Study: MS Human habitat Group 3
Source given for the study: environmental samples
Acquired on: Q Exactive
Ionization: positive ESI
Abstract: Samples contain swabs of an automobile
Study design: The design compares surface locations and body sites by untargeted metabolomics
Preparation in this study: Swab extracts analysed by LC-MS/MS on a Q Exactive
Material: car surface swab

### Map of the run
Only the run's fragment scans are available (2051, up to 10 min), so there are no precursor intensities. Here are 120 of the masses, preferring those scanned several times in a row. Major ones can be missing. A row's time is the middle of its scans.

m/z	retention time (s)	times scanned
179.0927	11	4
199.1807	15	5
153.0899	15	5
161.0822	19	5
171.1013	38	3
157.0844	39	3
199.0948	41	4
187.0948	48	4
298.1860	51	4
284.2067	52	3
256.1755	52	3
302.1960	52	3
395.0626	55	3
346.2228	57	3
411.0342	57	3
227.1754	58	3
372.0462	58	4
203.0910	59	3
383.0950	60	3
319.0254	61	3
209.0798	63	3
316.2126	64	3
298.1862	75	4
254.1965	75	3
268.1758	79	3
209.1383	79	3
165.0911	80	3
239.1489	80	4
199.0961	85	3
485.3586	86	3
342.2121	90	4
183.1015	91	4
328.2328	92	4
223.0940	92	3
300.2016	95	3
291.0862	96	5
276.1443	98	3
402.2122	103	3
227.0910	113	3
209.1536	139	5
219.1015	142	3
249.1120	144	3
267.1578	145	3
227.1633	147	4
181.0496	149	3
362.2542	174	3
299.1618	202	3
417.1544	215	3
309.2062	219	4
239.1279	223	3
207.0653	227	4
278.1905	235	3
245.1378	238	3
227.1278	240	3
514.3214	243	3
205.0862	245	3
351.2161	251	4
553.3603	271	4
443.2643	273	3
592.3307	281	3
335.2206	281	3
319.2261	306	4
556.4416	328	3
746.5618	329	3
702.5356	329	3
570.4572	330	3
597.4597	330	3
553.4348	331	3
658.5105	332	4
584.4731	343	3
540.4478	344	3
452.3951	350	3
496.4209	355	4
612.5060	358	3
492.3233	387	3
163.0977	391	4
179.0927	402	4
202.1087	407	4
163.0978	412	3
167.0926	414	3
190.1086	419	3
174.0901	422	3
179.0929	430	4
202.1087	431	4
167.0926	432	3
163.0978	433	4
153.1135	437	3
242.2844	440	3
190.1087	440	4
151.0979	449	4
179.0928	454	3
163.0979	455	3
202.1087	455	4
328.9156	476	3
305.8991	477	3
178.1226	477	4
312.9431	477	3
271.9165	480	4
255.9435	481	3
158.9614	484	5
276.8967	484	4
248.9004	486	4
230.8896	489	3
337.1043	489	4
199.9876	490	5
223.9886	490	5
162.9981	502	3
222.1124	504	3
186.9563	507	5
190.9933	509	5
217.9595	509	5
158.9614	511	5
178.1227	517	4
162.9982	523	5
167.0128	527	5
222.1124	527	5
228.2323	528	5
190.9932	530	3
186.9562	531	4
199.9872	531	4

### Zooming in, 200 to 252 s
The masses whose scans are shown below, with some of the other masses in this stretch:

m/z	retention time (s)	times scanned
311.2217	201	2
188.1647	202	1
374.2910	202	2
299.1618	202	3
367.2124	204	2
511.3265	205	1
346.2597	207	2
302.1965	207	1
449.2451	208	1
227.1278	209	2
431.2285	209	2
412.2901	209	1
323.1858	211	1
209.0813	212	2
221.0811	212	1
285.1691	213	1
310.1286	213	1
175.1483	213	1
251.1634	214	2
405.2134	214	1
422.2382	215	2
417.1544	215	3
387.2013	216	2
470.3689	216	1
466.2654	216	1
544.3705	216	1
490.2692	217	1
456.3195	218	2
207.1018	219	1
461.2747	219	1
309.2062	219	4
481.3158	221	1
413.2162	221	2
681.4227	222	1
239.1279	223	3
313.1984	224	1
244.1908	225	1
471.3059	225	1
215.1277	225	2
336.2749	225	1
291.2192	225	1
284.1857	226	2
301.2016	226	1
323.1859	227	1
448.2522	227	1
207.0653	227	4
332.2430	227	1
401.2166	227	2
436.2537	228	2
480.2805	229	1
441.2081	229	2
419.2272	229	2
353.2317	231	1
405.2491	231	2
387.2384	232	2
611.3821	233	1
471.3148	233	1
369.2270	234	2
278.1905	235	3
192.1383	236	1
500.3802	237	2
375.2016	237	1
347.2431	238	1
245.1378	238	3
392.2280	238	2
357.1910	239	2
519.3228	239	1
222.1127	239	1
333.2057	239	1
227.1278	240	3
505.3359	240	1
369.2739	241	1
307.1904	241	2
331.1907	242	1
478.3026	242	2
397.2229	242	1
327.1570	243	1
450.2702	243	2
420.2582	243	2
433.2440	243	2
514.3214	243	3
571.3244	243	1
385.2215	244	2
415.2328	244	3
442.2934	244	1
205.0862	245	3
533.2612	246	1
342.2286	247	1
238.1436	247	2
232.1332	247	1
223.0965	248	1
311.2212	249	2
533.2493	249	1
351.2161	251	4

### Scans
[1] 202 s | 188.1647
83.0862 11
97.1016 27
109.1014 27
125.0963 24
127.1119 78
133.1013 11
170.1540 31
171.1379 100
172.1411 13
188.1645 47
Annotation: C10H22NO2+; most likely C10H21NO2 as [M+H]+. No structure assigned.
Chance of each structure for C10H21NO2 [M+H]+:
NAE 8:0, CCCCCCCC(=O)NCCO (0.35)
2-aminoethyl octanoate, CCCCCCCC(=O)OCCN (in silico) (0.04)
not listed (0.61)
Peak formulas, by exact mass:
m/z 83.0862 C6H11+
m/z 97.1016 C7H13+ (loss of C3H9NO2)
m/z 109.1014 C8H13+
m/z 125.0963 C8H13O+
m/z 127.1119 C8H15O+ (loss of C2H7NO)
m/z 170.1540 C10H20NO+ (loss of H2O)
m/z 171.1379 C10H19O2+ (loss of NH3)
m/z 188.1645 C10H22NO2+ precursor

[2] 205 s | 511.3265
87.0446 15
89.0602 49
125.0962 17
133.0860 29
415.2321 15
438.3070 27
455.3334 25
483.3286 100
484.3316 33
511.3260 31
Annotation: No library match. No confident formula. Low-mass fragments fit 89.0602 C4H9O2+, 87.0446 C4H7O2+.

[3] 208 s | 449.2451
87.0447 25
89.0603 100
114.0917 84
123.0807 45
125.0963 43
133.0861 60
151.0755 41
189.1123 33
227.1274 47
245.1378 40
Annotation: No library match. No confident formula. Low-mass fragments fit 114.0917 C6H12NO+, 89.0603 C4H9O2+, 87.0447 C4H7O2+.

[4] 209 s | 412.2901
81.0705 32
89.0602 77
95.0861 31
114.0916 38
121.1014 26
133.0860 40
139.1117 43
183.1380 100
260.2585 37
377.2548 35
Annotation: Tentative composition C19H42NO8+.
Peak formulas, by exact mass:
m/z 81.0705 C6H9+
m/z 89.0602 C4H9O2+
m/z 95.0861 C7H11+
m/z 121.1014 C9H13+
m/z 139.1117 C9H15O+
m/z 183.1380 C11H19O2+
m/z 260.2585 C15H34NO2+
m/z 377.2548 C19H37O7+ (loss of H2O + NH3)

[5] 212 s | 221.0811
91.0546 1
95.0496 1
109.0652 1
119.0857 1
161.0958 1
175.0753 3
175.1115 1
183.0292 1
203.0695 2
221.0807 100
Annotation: C12H13O4+; most likely C12H12O4 as [M+H]+. No structure assigned.
Peak formulas, by exact mass:
m/z 91.0546 C7H7+
m/z 95.0496 C6H7O+
m/z 109.0652 C7H9O+
m/z 119.0857 C9H11+
m/z 175.0753 C11H11O2+ (loss of CH2O2)
m/z 221.0807 C12H13O4+ precursor

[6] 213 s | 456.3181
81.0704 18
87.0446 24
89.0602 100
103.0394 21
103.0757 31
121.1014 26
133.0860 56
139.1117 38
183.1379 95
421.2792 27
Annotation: C21H46NO9+; most likely C21H42O9 as [M+NH4]+. No structure assigned.
Peak formulas, by exact mass:
m/z 81.0704 C6H9+
m/z 87.0446 C4H7O2+
m/z 89.0602 C4H9O2+
m/z 103.0394 C4H7O3+
m/z 103.0757 C5H11O2+
m/z 121.1014 C9H13+
m/z 139.1117 C9H15O+
m/z 183.1379 C11H19O2+
m/z 421.2792 C21H41O8+ (loss of H2O + NH3)

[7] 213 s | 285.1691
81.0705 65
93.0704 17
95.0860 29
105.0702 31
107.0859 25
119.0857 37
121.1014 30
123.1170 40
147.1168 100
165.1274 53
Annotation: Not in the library, but it fragments like FA 12:2;O2 offset by +56.0262 = +C3H4O. Ion C15H25O5+, neutral C15H24O5. The formula is firmer than the structure.
Peak formulas, by exact mass:
m/z 81.0705 C6H9+
m/z 93.0704 C7H9+
m/z 95.0860 C7H11+
m/z 105.0702 C8H9+
m/z 107.0859 C8H11+
m/z 119.0857 C9H11+
m/z 121.1014 C9H13+
m/z 123.1170 C9H15+
m/z 147.1168 C11H15+
m/z 165.1274 C11H17O+

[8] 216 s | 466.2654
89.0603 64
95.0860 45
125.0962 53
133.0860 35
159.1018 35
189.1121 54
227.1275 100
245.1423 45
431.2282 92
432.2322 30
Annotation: Tentative composition C21H40NO10+.
Peak formulas, by exact mass:
m/z 89.0603 C4H9O2+
m/z 95.0860 C7H11+
m/z 125.0962 C8H13O+
m/z 159.1018 C8H15O3+
m/z 189.1121 C9H17O4+
m/z 227.1275 C12H19O4+
m/z 245.1423 C15H19NO2+•
m/z 431.2282 C21H35O9+ (loss of H2O + NH3)

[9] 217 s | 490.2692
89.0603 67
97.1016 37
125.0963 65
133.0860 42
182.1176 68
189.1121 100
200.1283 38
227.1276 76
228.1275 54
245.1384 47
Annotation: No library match. No confident formula. Low-mass fragments fit 97.1016 C7H13+, 89.0603 C4H9O2+.

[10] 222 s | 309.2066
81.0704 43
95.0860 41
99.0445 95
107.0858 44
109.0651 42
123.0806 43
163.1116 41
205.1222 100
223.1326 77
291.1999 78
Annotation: Composition C18H29O4+; not identified further.
Peak formulas, by exact mass:
m/z 81.0704 C6H9+
m/z 95.0860 C7H11+
m/z 99.0445 C5H7O2+
m/z 107.0858 C8H11+
m/z 109.0651 C7H9O+
m/z 123.0806 C8H11O+
m/z 163.1116 C11H15O+
m/z 205.1222 C13H17O2+
m/z 223.1326 C13H19O3+ (loss of C5H10O)

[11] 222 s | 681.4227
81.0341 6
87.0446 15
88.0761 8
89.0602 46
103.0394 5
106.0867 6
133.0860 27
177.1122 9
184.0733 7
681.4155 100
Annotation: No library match. No confident formula. Low-mass fragments fit 106.0867 C4H12NO2+, 103.0394 C4H7O3+, 89.0602 C4H9O2+, 88.0761 C4H10NO+, 87.0446 C4H7O2+, 81.0341 C5H5O+.

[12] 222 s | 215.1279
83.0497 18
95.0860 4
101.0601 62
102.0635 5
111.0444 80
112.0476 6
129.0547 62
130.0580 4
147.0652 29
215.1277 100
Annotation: Composition C11H19O4+; not identified further.
Peak formulas, by exact mass:
m/z 83.0497 C5H7O+
m/z 95.0860 C7H11+
m/z 101.0601 C5H9O2+
m/z 111.0444 C6H7O2+
m/z 129.0547 C6H9O3+ (loss of C5H10O)
m/z 147.0652 C6H11O4+ (loss of C5H8)
m/z 215.1277 C11H19O4+ precursor

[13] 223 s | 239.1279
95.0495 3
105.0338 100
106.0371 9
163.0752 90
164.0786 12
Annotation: C13H19O4+; most likely C13H18O4 as [M+H]+. No structure assigned.
Peak formulas, by exact mass:
m/z 105.0338 C7H5O+
m/z 163.0752 C10H11O2+ (loss of C3H8O2)

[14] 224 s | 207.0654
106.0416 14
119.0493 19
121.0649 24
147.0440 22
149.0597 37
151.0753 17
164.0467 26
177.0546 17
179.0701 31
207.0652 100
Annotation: Composition C11H11O4+; not identified further.
Peak formulas, by exact mass:
m/z 106.0416 C7H6O+•
m/z 119.0493 C8H7O+ (loss of C3H4O3)
m/z 121.0649 C8H9O+ (loss of C3H2O3)
m/z 147.0440 C9H7O2+ (loss of C2H4O2)
m/z 149.0597 C9H9O2+ (loss of C2H2O2)
m/z 151.0753 C9H11O2+ (loss of C2O2)
m/z 164.0467 C9H8O3+•
m/z 177.0546 C10H9O3+ (loss of CH2O)
m/z 179.0701 C10H11O3+ (loss of CO)
m/z 207.0652 C11H11O4+ precursor

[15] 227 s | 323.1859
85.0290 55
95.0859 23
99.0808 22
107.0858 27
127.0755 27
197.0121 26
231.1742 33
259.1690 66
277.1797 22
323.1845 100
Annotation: C18H27O5+; most likely C18H26O5 as [M+H]+. No structure assigned.
Chance of each structure for C18H26O5 [M+H]+:
CC=CCC1C(=O)OC2OC3(C)CCC4C(C)CCC1C24OO3 (0.07)
C=C1COC2OC3OC4(C)CCC5C(C)CCC(C12C)C35OO4 (0.05)
not listed (0.88)
Peak formulas, by exact mass:
m/z 85.0290 C4H5O2+
m/z 95.0859 C7H11+
m/z 99.0808 C6H11O+
m/z 107.0858 C8H11+
m/z 127.0755 C7H11O2+
m/z 231.1742 C16H23O+ (loss of C2H4O4)
m/z 259.1690 C17H23O2+ (loss of CH2O2 + H2O)
m/z 277.1797 C17H25O3+ (loss of CH2O2)
m/z 323.1845 C18H27O5+ precursor

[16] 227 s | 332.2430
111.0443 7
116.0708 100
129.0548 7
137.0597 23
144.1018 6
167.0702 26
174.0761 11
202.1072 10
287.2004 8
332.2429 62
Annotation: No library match. Candidate ion formulas, none certain: C17H34NO5+, score 0.73. If C17H34NO5+: peaks explained: 202.1072 C9H16NO4+, 174.0761 C7H12NO4+, 167.0702 C9H11O3+, 144.1018 C7H14NO2+, 137.0597 C8H9O2+, 129.0548 C6H9O3+, 116.0708 C5H10NO2+, 111.0443 C6H7O2+.

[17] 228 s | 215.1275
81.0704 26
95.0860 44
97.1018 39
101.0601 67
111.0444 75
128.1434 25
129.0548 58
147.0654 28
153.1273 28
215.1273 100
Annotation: C11H19O4+; most likely C11H18O4 as [M+H]+. No structure assigned.
Peak formulas, by exact mass:
m/z 81.0704 C6H9+
m/z 95.0860 C7H11+
m/z 97.1018 C7H13+
m/z 101.0601 C5H9O2+
m/z 111.0444 C6H7O2+
m/z 129.0548 C6H9O3+ (loss of C5H10O)
m/z 147.0654 C6H11O4+ (loss of C5H8)
m/z 153.1273 C10H17O+ (loss of CH2O3)
m/z 215.1273 C11H19O4+ precursor

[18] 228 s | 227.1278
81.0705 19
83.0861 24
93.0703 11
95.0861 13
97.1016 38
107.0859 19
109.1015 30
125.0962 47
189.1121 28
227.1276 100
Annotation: Composition C12H19O4+; not identified further. Possibly formed in the source.
Peak formulas, by exact mass:
m/z 81.0705 C6H9+
m/z 83.0861 C6H11+
m/z 93.0703 C7H9+
m/z 95.0861 C7H11+
m/z 97.1016 C7H13+
m/z 107.0859 C8H11+
m/z 109.1015 C8H13+
m/z 125.0962 C8H13O+
m/z 189.1121 C9H17O4+ (loss of C3H2)
m/z 227.1276 C12H19O4+ precursor

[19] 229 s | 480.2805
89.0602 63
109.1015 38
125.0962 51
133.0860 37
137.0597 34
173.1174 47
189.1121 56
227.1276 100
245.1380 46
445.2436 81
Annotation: Tentative composition C22H42NO10+.
Peak formulas, by exact mass:
m/z 89.0602 C4H9O2+
m/z 109.1015 C8H13+
m/z 125.0962 C8H13O+
m/z 137.0597 C8H9O2+
m/z 173.1174 C9H17O3+
m/z 189.1121 C9H17O4+
m/z 227.1276 C12H19O4+
m/z 245.1380 C12H21O5+
m/z 445.2436 C22H37O9+ (loss of H2O + NH3)

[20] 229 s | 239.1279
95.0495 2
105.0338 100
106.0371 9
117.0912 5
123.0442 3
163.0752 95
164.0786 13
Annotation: C13H19O4+; most likely C13H18O4 as [M+H]+. No structure assigned.
Peak formulas, by exact mass:
m/z 105.0338 C7H5O+
m/z 117.0912 C6H13O2+
m/z 163.0752 C10H11O2+ (loss of C3H8O2)

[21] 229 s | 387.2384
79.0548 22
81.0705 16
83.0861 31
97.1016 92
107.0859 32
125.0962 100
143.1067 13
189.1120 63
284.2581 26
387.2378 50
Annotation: Composition C20H35O7+; not identified further.
Peak formulas, by exact mass:
m/z 79.0548 C6H7+
m/z 81.0705 C6H9+
m/z 83.0861 C6H11+
m/z 97.1016 C7H13+
m/z 107.0859 C8H11+
m/z 125.0962 C8H13O+
m/z 143.1067 C8H15O2+
m/z 189.1120 C9H17O4+
m/z 387.2378 C20H35O7+ precursor

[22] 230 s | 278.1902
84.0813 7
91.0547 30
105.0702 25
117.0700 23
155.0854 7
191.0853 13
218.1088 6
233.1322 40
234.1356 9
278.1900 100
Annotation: Putatively Amitriptyline (C20H23N, [M+H]+): c12ccccc1C(=CCCN(C)C)c1ccccc1CC2.
Peak formulas, by exact mass:
m/z 84.0813 C5H10N+
m/z 91.0547 C7H7+ benzyl/tropylium
m/z 105.0702 C8H9+
m/z 117.0700 C9H9+
m/z 155.0854 C12H11+
m/z 191.0853 C15H11+ (loss of C5H13N)
m/z 218.1088 C17H14+•
m/z 233.1322 C18H17+ (loss of C2H7N)
m/z 278.1900 C20H24N+ precursor

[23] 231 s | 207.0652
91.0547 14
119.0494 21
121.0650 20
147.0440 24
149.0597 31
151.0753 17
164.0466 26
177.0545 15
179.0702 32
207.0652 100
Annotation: Composition C11H11O4+; not identified further.
Peak formulas, by exact mass:
m/z 91.0547 C7H7+
m/z 119.0494 C8H7O+ (loss of C3H4O3)
m/z 121.0650 C8H9O+ (loss of C3H2O3)
m/z 147.0440 C9H7O2+ (loss of C2H4O2)
m/z 149.0597 C9H9O2+ (loss of C2H2O2)
m/z 151.0753 C9H11O2+ (loss of C2O2)
m/z 164.0466 C9H8O3+•
m/z 177.0545 C10H9O3+ (loss of CH2O)
m/z 179.0702 C10H11O3+ (loss of CO)
m/z 207.0652 C11H11O4+ precursor

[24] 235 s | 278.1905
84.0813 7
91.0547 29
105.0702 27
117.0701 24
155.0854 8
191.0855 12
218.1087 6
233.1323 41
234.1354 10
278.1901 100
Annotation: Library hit: Amitriptyline; C20H23N; [M+H]+; CN(C)CCC=C1c2ccccc2CCc2ccccc21.
Peak formulas, by exact mass:
m/z 84.0813 C5H10N+
m/z 91.0547 C7H7+ benzyl/tropylium
m/z 105.0702 C8H9+
m/z 117.0701 C9H9+
m/z 155.0854 C12H11+
m/z 191.0855 C15H11+ (loss of C5H13N)
m/z 218.1087 C17H14+•
m/z 233.1323 C18H17+ (loss of C2H7N)
m/z 278.1901 C20H24N+ precursor

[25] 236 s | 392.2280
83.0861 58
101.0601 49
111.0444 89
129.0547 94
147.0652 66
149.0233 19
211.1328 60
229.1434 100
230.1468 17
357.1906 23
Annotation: C18H34NO8+; most likely C18H30O8 as [M+NH4]+. No structure assigned.
Chance of each structure for C18H30O8 [M+NH4]+:
6-[6-(5-carboxypentanoyloxy)hexoxy]-6-oxohexanoic acid, O=C(O)CCCCC(=O)OCCCCCCOC(=O)CCCCC(=O)O (0.16)
6-[4-(5-carboxypentanoyloxy)hexoxy]-6-oxohexanoic acid, CCC(CCCOC(=O)CCCCC(=O)O)OC(=O)CCCCC(=O)O (0.04)
CC(CCCOC(=O)CCCCC(=O)O)COC(=O)CCCCC(=O)O (0.04)
6-[5-(5-carboxypentanoyloxy)hexoxy]-6-oxohexanoic acid, CC(CCCCOC(=O)CCCCC(=O)O)OC(=O)CCCCC(=O)O (0.04)
CC(CCOC(=O)CCCCC(=O)O)CCOC(=O)CCCCC(=O)O (0.03)
not listed (0.69)
Peak formulas, by exact mass:
m/z 83.0861 C6H11+
m/z 101.0601 C5H9O2+
m/z 111.0444 C6H7O2+
m/z 129.0547 C6H9O3+
m/z 147.0652 C6H11O4+
m/z 149.0233 C8H5O3+
m/z 211.1328 C12H19O3+
m/z 229.1434 C12H21O4+
m/z 357.1906 C18H29O7+ (loss of H2O + NH3)

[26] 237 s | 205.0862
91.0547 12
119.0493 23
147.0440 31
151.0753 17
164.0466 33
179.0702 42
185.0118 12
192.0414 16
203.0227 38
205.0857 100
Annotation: Composition C12H13O3+; not identified further.
Peak formulas, by exact mass:
m/z 91.0547 C7H7+
m/z 119.0493 C8H7O+ (loss of C4H6O2)
m/z 147.0440 C9H7O2+ (loss of C3H6O)
m/z 151.0753 C9H11O2+ (loss of C3H2O)
m/z 164.0466 C9H8O3+•
m/z 179.0702 C10H11O3+ (loss of C2H2)
m/z 205.0857 C12H13O3+ precursor

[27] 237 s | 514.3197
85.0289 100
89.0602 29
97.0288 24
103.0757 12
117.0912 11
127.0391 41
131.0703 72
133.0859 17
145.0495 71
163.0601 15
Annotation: Tentative composition C23H48NO11+.
Peak formulas, by exact mass:
m/z 85.0289 C4H5O2+
m/z 89.0602 C4H9O2+
m/z 97.0288 C5H5O2+
m/z 103.0757 C5H11O2+
m/z 117.0912 C6H13O2+
m/z 127.0391 C6H7O3+
m/z 131.0703 C6H11O3+
m/z 145.0495 C6H9O4+
m/z 163.0601 C6H11O5+

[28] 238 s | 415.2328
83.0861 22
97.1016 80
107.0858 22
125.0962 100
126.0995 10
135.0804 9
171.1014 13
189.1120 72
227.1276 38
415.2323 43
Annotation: Composition C21H35O8+; not identified further.
Peak formulas, by exact mass:
m/z 83.0861 C6H11+
m/z 97.1016 C7H13+
m/z 107.0858 C8H11+
m/z 125.0962 C8H13O+
m/z 135.0804 C9H11O+
m/z 171.1014 C9H15O3+
m/z 189.1120 C9H17O4+
m/z 227.1276 C12H19O4+
m/z 415.2323 C21H35O8+ precursor

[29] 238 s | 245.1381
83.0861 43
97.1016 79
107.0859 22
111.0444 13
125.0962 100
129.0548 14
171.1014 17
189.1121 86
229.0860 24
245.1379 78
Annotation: Composition C12H21O5+; not identified further. Possibly formed in the source.
Peak formulas, by exact mass:
m/z 83.0861 C6H11+
m/z 97.1016 C7H13+
m/z 107.0859 C8H11+
m/z 111.0444 C6H7O2+
m/z 125.0962 C8H13O+
m/z 129.0548 C6H9O3+
m/z 171.1014 C9H15O3+ (loss of C3H6O2)
m/z 189.1121 C9H17O4+ (loss of C3H4O)
m/z 245.1379 C12H21O5+ precursor

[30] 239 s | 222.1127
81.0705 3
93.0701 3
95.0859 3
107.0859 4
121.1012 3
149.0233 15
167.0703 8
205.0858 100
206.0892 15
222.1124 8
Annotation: Composition C12H16NO3+; not identified further.
Peak formulas, by exact mass:
m/z 149.0233 C8H5O3+ (loss of C4H11N)
m/z 167.0703 C9H11O3+ (loss of C3H5N)
m/z 205.0858 C12H13O3+ (loss of NH3)
m/z 222.1124 C12H16NO3+ precursor

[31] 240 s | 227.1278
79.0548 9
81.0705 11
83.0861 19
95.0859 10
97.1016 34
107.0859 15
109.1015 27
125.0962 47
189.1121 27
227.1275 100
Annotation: Composition C12H19O4+; not identified further. Possibly formed in the source.
Peak formulas, by exact mass:
m/z 79.0548 C6H7+
m/z 81.0705 C6H9+
m/z 83.0861 C6H11+
m/z 95.0859 C7H11+
m/z 97.1016 C7H13+
m/z 107.0859 C8H11+
m/z 109.1015 C8H13+
m/z 125.0962 C8H13O+
m/z 189.1121 C9H17O4+ (loss of C3H2)
m/z 227.1275 C12H19O4+ precursor

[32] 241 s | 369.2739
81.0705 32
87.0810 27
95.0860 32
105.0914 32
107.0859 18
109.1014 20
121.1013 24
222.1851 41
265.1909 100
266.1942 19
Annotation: Tentative composition C20H37N2O4+.
Peak formulas, by exact mass:
m/z 81.0705 C6H9+
m/z 87.0810 C5H11O+
m/z 95.0860 C7H11+
m/z 105.0914 C5H13O2+
m/z 107.0859 C8H11+
m/z 109.1014 C8H13+
m/z 121.1013 C9H13+
m/z 222.1851 C14H24NO+
m/z 265.1909 C15H25N2O2+

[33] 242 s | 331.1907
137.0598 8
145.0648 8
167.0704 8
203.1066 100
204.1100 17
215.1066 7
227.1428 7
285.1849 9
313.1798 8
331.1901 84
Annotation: Composition C20H27O4+; not identified further. Class: Prenol lipids.
Peak formulas, by exact mass:
m/z 137.0598 C8H9O2+
m/z 145.0648 C10H9O+
m/z 167.0704 C9H11O3+
m/z 203.1066 C13H15O2+
m/z 215.1066 C14H15O2+
m/z 227.1428 C16H19O+
m/z 285.1849 C19H25O2+ (loss of CH2O2)
m/z 313.1798 C20H25O3+ (loss of H2O)
m/z 331.1901 C20H27O4+ precursor

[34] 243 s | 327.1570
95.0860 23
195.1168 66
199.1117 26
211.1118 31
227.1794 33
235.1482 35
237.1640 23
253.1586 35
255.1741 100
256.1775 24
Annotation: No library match. No confident formula. Low-mass fragments fit 95.0860 C7H11+.

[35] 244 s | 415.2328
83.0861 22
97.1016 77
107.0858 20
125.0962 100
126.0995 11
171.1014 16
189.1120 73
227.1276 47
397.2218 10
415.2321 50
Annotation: Composition C21H35O8+; not identified further.
Peak formulas, by exact mass:
m/z 83.0861 C6H11+
m/z 97.1016 C7H13+
m/z 107.0858 C8H11+
m/z 125.0962 C8H13O+
m/z 171.1014 C9H15O3+
m/z 189.1120 C9H17O4+
m/z 227.1276 C12H19O4+
m/z 397.2218 C21H33O7+ (loss of H2O)
m/z 415.2321 C21H35O8+ precursor

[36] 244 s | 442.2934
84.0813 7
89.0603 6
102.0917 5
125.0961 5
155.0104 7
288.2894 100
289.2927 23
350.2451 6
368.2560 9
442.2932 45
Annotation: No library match. No confident formula. Low-mass fragments fit 102.0917 C5H12NO+, 89.0603 C4H9O2+, 84.0813 C5H10N+.

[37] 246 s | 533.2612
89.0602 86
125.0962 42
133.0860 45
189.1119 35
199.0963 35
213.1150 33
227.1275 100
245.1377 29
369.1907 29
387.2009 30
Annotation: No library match. No confident formula. Low-mass fragments fit 89.0602 C4H9O2+.

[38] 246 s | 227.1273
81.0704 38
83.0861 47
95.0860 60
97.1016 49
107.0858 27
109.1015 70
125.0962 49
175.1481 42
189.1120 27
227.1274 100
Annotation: Composition C12H19O4+; not identified further. Possibly formed in the source.
Peak formulas, by exact mass:
m/z 81.0704 C6H9+
m/z 83.0861 C6H11+
m/z 95.0860 C7H11+
m/z 97.1016 C7H13+
m/z 107.0858 C8H11+
m/z 109.1015 C8H13+
m/z 125.0962 C8H13O+
m/z 189.1120 C9H17O4+ (loss of C3H2)
m/z 227.1274 C12H19O4+ precursor

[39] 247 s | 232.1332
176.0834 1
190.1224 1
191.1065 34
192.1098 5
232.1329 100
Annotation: Composition C14H18NO2+; not identified further.
Peak formulas, by exact mass:
m/z 191.1065 C12H15O2+ (loss of C2H3N)
m/z 232.1329 C14H18NO2+ precursor

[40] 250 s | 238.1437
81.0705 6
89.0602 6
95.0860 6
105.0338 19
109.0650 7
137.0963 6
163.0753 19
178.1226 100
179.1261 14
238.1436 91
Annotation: Composition C13H20NO3+; not identified further.
Peak formulas, by exact mass:
m/z 81.0705 C6H9+
m/z 95.0860 C7H11+
m/z 105.0338 C7H5O+
m/z 109.0650 C7H9O+
m/z 137.0963 C9H13O+
m/z 163.0753 C10H11O2+ (loss of C3H9NO)
m/z 178.1226 C11H16NO+ (loss of C2H4O2)
m/z 238.1436 C13H20NO3+ precursor

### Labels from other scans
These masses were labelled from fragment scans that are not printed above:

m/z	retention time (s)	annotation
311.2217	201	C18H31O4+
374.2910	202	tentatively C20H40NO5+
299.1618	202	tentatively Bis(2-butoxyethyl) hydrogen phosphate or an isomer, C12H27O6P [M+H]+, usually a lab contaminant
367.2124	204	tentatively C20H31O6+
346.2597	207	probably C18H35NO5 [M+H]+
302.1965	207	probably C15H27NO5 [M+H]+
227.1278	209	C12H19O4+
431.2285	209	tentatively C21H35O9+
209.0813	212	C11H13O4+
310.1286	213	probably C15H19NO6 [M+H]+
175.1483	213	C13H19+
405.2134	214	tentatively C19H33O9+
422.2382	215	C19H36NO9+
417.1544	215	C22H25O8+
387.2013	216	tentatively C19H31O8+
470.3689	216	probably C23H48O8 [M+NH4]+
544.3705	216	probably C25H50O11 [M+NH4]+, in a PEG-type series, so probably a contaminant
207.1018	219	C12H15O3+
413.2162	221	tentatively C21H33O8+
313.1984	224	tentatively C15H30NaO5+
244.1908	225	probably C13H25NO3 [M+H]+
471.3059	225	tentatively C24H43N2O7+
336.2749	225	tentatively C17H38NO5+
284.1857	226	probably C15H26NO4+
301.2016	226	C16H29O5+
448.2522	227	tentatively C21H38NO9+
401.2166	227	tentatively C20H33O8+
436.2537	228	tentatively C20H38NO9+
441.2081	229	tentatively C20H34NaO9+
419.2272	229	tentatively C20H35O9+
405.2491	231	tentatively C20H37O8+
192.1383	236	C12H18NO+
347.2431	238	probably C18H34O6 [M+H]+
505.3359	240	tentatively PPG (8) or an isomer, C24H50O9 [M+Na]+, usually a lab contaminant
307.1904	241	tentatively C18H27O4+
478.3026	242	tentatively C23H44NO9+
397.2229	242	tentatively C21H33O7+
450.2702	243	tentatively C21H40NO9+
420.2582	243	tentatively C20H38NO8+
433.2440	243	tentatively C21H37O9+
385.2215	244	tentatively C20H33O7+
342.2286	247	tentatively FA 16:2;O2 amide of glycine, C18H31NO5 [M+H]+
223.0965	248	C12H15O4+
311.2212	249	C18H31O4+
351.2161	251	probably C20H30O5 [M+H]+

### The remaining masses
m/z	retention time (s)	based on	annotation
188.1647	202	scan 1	probably C10H21NO2 [M+H]+
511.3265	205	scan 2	unlabelled
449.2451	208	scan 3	unlabelled
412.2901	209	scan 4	tentatively C19H42NO8+
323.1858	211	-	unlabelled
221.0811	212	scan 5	probably C12H12O4 [M+H]+
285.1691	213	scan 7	C15H25O5+
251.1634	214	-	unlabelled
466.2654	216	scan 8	tentatively C21H40NO10+
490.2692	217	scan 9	unlabelled
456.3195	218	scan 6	probably C21H42O9 [M+NH4]+, in a PEG-type series, so probably a contaminant
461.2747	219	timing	probably [M+Na]+ of the molecule that gives 456.3195 (C21H42O9), in a PEG-type series, so probably a contaminant
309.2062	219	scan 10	C18H29O4+
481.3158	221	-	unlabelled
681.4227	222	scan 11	unlabelled
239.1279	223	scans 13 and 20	probably C13H18O4 [M+H]+
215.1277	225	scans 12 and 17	probably C11H18O4 [M+H]+
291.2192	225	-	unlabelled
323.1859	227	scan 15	probably C18H26O5 [M+H]+
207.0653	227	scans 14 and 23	C11H11O4+
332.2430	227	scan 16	unlabelled
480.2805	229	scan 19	tentatively C22H42NO10+
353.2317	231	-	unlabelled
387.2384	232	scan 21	C20H35O7+
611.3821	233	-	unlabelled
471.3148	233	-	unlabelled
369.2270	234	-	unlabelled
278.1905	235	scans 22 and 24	putatively Amitriptyline, C20H23N [M+H]+
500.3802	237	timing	probably [M+NH4]+ of the molecule that gives 505.3359 (tentatively PPG (8) or an isomer), usually a lab contaminant
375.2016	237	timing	probably [M+H]+ of the molecule that gives 392.2280 (C18H30O8)
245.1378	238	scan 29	C12H21O5+
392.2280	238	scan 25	probably C18H30O8 [M+NH4]+
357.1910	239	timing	probably [M+H-H2O]+ of the molecule that gives 392.2280 (C18H30O8)
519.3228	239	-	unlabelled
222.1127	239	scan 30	C12H16NO3+
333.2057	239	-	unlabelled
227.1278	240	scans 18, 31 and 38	C12H19O4+
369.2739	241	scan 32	tentatively C20H37N2O4+
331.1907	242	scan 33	C20H27O4+
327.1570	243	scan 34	unlabelled
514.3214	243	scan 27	tentatively C23H48NO11+
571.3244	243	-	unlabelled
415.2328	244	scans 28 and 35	C21H35O8+
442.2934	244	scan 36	unlabelled
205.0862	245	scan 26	C12H13O3+
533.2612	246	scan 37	unlabelled
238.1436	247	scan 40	C13H20NO3+
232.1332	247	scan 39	C14H18NO2+
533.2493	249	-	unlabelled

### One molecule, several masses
- At 218 s, 2 masses probably come from one molecule, C21H42O9, in a PEG-type series, so probably a contaminant: 456.3195 [M+NH4]+ and 461.2747 [M+Na]+.
- At 238 s, 3 masses probably come from one molecule, C18H30O8: 392.2280 [M+NH4]+, 375.2016 [M+H]+ and 357.1910 [M+H-H2O]+.
- At 240 s, 2 masses probably come from one molecule, tentatively PPG (8) or an isomer (C24H50O9), usually a lab contaminant: 505.3359 [M+Na]+ and 500.3802 [M+NH4]+.